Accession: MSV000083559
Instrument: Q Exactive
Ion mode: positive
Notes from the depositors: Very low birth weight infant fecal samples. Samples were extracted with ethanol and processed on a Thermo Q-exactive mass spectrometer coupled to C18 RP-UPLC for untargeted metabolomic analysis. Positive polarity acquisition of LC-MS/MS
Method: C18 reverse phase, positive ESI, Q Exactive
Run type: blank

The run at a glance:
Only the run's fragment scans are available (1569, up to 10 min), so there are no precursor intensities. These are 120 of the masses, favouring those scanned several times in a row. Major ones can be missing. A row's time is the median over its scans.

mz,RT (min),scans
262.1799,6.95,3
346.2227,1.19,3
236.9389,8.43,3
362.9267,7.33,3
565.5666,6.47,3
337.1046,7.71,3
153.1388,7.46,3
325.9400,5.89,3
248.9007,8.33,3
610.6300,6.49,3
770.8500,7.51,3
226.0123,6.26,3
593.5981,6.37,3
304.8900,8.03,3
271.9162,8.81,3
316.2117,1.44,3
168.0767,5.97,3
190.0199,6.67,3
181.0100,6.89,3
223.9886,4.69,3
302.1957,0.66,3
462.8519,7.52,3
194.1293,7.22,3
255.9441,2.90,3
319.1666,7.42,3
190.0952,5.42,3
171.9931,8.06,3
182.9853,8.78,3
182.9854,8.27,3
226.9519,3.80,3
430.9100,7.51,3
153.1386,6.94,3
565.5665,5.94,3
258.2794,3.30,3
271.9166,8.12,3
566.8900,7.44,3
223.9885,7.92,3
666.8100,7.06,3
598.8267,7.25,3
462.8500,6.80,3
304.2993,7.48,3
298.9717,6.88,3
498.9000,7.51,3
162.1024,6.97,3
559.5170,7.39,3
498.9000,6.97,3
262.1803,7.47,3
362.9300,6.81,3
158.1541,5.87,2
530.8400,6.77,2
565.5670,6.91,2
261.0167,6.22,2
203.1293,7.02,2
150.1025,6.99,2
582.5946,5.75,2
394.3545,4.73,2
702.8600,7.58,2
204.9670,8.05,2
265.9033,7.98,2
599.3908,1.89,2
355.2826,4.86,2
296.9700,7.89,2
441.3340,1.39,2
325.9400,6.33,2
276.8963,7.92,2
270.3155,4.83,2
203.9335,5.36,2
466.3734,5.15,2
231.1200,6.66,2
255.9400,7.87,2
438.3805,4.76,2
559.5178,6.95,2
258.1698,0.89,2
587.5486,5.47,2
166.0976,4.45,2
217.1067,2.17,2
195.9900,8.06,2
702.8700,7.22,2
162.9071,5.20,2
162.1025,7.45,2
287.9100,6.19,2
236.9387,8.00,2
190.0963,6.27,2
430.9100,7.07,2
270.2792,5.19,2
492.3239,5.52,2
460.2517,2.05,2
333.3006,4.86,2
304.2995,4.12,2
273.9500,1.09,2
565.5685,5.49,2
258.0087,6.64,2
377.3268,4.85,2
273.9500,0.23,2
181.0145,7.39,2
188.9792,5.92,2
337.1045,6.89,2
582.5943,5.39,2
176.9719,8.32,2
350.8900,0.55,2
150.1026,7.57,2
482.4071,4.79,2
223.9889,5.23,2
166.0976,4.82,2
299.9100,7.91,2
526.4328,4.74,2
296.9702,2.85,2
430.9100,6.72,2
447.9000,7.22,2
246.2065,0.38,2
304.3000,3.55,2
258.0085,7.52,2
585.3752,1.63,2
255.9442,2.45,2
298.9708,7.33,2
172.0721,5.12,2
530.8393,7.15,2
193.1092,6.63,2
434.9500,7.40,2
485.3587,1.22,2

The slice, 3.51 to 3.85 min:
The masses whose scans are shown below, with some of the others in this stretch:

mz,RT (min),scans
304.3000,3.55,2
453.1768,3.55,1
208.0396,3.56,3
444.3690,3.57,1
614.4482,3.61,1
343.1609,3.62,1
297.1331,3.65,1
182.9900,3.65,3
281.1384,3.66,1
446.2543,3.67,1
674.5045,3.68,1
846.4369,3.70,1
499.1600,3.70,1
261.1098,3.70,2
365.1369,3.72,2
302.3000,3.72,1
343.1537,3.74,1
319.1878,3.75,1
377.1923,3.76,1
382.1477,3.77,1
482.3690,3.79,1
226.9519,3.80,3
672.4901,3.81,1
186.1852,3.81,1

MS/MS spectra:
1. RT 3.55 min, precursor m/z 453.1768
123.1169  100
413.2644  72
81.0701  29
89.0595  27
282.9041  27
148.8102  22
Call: Small ions: 123.1169 C9H15+, 89.0595 C4H9O2+, 81.0701 C6H9+. Possible markers: 89.0595 (polyethylene glycol unit). Formula: undetermined. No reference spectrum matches.

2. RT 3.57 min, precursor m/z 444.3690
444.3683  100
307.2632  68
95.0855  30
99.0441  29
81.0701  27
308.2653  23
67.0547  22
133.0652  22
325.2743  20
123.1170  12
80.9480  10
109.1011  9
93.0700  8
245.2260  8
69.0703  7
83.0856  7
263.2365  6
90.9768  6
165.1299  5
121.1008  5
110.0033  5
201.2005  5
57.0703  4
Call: Tentative composition C25H50NO5+. A better scan would help confirm this. Confidence 0.70.

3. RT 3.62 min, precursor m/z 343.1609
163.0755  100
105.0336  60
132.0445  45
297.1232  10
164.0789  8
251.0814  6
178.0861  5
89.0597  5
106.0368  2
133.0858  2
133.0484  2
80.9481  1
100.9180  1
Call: Ranked ion formulas (unconfirmed): C14H23N4O6+ 0.17. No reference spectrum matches.

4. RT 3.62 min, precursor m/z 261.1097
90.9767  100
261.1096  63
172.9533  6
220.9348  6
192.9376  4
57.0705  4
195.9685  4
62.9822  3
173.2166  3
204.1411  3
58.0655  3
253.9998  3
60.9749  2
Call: Reads as inorganic or metal-containing ion. Confidence 0.80.

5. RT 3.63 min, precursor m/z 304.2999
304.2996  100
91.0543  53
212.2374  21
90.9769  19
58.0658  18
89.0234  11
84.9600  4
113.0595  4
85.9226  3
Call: Tentatively Benzododecinium, CCCCCCCCCCCC[N+](C)(C)Cc1ccccc1 or a related isomer (C21H38N, [M]+). Confidence 0.53. Class: Benzene and substituted derivatives.

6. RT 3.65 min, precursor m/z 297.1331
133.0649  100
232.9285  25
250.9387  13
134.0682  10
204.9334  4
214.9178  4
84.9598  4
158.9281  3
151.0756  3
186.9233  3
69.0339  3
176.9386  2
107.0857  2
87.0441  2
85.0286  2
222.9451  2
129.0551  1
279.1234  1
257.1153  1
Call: Likely formula C15H20O6 ([M+H]+, ion C15H21O6+). Confidence 0.86.

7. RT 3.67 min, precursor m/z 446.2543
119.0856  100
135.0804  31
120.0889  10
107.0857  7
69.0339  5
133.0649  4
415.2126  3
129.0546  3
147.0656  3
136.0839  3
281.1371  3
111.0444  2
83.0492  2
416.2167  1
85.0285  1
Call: Likely formula C25H32O6 ([M+NH4]+, ion C25H36NO6+). Confidence 0.90.
Possible structures for C25H32O6 [M+NH4]+ (probability):
Cc1ccc(C2OC(C(O)CO)C3OC(c4ccc(C)c(C)c4)OC(C)C3O2)cc1C (0.13)
Cc1ccc(C2OC3COC(c4ccc(C(C)C)cc4)OC3C(C(O)CO)O2)cc1C (0.09)
Cc1ccc(C2OCC3OC(c4ccc(C(C)C)cc4)OC(C(O)CO)C3O2)cc1C (0.05)
something else (0.73)

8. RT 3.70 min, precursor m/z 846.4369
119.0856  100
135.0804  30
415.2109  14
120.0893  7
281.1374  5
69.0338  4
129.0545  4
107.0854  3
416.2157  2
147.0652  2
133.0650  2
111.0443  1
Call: Small ions: 135.0804 C9H11O+, 119.0856 C9H11+. Formula: undetermined. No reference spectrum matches.

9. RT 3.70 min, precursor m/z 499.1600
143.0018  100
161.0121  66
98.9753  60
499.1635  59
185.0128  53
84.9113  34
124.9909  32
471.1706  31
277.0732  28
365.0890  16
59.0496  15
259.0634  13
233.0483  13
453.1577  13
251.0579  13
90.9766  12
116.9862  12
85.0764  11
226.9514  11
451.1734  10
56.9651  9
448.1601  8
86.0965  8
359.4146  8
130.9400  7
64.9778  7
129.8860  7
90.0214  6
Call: Small ions: 86.0965 C5H12N+, 85.0764 C4H9N2+, 59.0496 C3H7O+. Formula: undetermined. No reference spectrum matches.

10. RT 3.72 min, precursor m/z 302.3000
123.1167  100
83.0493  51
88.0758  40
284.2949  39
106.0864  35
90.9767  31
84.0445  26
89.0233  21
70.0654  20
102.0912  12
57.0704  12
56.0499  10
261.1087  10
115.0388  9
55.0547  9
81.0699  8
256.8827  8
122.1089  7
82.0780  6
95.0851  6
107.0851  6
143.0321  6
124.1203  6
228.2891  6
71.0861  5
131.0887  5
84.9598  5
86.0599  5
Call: Small ions: 89.0233 C3H5O3+, 88.0758 C4H10NO+, 84.0445 C4H6NO+, 83.0493 C5H7O+, 70.0654 C4H8N+. Possible markers: 84.0445 (glutamate or glutamine fragment), 70.0654 (proline immonium). Formula: undetermined. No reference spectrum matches.

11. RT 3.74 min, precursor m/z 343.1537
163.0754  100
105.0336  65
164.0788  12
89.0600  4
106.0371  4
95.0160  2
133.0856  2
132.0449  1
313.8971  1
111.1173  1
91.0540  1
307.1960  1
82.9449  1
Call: [M+H]+ of C20H22O5; best candidate, uncertain: Di(propylene glycol) dibenzoate, CC(COCC(C)OC(=O)c1ccccc1)OC(=O)c1ccccc1. Confidence 0.61. Class: Benzene and substituted derivatives.
Possible structures for C20H22O5 [M+H]+ (probability):
Di(propylene glycol) dibenzoate, CC(COCC(C)OC(=O)c1ccccc1)OC(=O)c1ccccc1 (0.61)
2-(2-benzoyloxypropoxy)propyl benzoate, CC(COC(=O)c1ccccc1)OCC(C)OC(=O)c1ccccc1 (0.11)
3-(3-benzoyloxypropoxy)propyl benzoate, O=C(OCCCOCCCOC(=O)c1ccccc1)c1ccccc1 (0.10)
2-(1-benzoyloxypropan-2-yloxy)propyl benzoate, CC(COC(=O)c1ccccc1)OC(C)COC(=O)c1ccccc1 (0.09)
something else (0.09)

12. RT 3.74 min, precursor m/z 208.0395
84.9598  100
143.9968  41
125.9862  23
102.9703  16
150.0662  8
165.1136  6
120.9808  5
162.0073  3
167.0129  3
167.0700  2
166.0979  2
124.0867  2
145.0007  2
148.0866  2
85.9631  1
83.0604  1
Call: Probably not a sample metabolite as such: calcium adduct ion, CaC7H10N3O2+. Confidence 0.80.

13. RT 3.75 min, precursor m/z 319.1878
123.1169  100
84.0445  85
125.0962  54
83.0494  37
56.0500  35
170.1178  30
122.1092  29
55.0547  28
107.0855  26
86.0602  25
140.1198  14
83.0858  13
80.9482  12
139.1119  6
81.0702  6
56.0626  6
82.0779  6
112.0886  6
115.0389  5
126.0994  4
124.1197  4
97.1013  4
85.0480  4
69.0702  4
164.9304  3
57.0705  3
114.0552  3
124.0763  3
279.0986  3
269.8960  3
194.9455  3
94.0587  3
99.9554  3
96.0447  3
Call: Tentative composition C14H27N2O6+. This ion alone may not settle the call. Confidence 0.52.

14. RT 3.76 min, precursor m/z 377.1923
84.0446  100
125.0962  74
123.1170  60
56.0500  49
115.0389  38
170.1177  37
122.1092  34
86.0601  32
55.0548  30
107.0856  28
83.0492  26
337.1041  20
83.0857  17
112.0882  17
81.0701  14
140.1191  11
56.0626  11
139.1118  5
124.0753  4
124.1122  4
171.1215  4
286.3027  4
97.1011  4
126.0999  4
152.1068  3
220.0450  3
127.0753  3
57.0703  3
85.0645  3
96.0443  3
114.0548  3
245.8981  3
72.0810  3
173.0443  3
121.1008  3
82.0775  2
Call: Small ions: 125.0962 C8H13O+, 123.1170 C9H15+, 115.0389 C5H7O3+, 84.0446 C4H6NO+, 56.0500 C3H6N+. Possible markers: 84.0446 (glutamate or glutamine fragment). Ranked ion formulas (unconfirmed): C16H29N2O8+ 0.41. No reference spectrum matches.

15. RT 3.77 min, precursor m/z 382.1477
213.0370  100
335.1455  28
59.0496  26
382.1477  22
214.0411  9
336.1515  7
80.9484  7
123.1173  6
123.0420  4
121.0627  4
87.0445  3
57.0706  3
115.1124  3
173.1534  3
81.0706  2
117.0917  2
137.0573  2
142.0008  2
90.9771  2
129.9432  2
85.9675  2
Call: Tentative composition C16H25NNaO8+. Confidence 0.64.

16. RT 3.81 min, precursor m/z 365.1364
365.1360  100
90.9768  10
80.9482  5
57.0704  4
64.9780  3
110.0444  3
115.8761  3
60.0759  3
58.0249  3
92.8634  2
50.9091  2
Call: Tentative composition C20H22NaO5+. This ion alone may not settle the call.

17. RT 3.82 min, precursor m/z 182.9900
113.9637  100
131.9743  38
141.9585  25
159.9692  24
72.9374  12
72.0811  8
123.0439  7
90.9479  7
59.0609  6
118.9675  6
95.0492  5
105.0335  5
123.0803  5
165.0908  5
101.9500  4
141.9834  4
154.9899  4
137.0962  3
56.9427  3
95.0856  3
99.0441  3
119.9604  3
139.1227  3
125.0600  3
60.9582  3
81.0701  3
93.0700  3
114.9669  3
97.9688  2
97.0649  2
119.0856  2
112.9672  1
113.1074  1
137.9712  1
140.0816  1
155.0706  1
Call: Reads as inorganic or metal-containing ion. A better scan would help confirm this. Confidence 0.78.

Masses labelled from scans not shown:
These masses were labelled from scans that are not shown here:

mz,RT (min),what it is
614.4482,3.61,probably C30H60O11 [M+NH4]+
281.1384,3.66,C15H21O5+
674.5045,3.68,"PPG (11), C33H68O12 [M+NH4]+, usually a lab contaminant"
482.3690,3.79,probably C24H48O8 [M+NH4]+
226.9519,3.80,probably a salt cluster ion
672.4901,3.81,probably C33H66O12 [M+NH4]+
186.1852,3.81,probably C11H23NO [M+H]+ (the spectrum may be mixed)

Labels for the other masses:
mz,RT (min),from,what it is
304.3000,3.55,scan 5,"tentatively Benzododecinium or an isomer, C21H38N [M]+, usually a lab contaminant"
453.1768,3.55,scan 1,no label
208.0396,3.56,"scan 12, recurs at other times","probably a calcium adduct ion (perhaps background, or a peak's tail)"
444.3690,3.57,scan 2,tentatively C25H50NO5+
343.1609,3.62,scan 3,no label
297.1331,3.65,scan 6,probably C15H20O6 [M+H]+
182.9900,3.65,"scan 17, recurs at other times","probably an inorganic or metal-containing ion (perhaps background, or a peak's tail)"
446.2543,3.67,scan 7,probably C25H32O6 [M+NH4]+
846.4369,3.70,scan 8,no label
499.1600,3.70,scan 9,no label
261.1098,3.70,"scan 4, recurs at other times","probably an inorganic or metal-containing ion (perhaps background, or a peak's tail)"
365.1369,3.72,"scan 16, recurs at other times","tentatively C20H22NaO5+ (perhaps background, or a peak's tail)"
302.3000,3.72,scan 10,no label
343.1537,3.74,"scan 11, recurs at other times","tentatively Di(propylene glycol) dibenzoate, C20H22O5 [M+H]+, usually a lab contaminant (perhaps background, or a peak's tail)"
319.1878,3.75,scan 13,tentatively C14H27N2O6+
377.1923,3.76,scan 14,no label
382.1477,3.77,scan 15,tentatively C16H25NNaO8+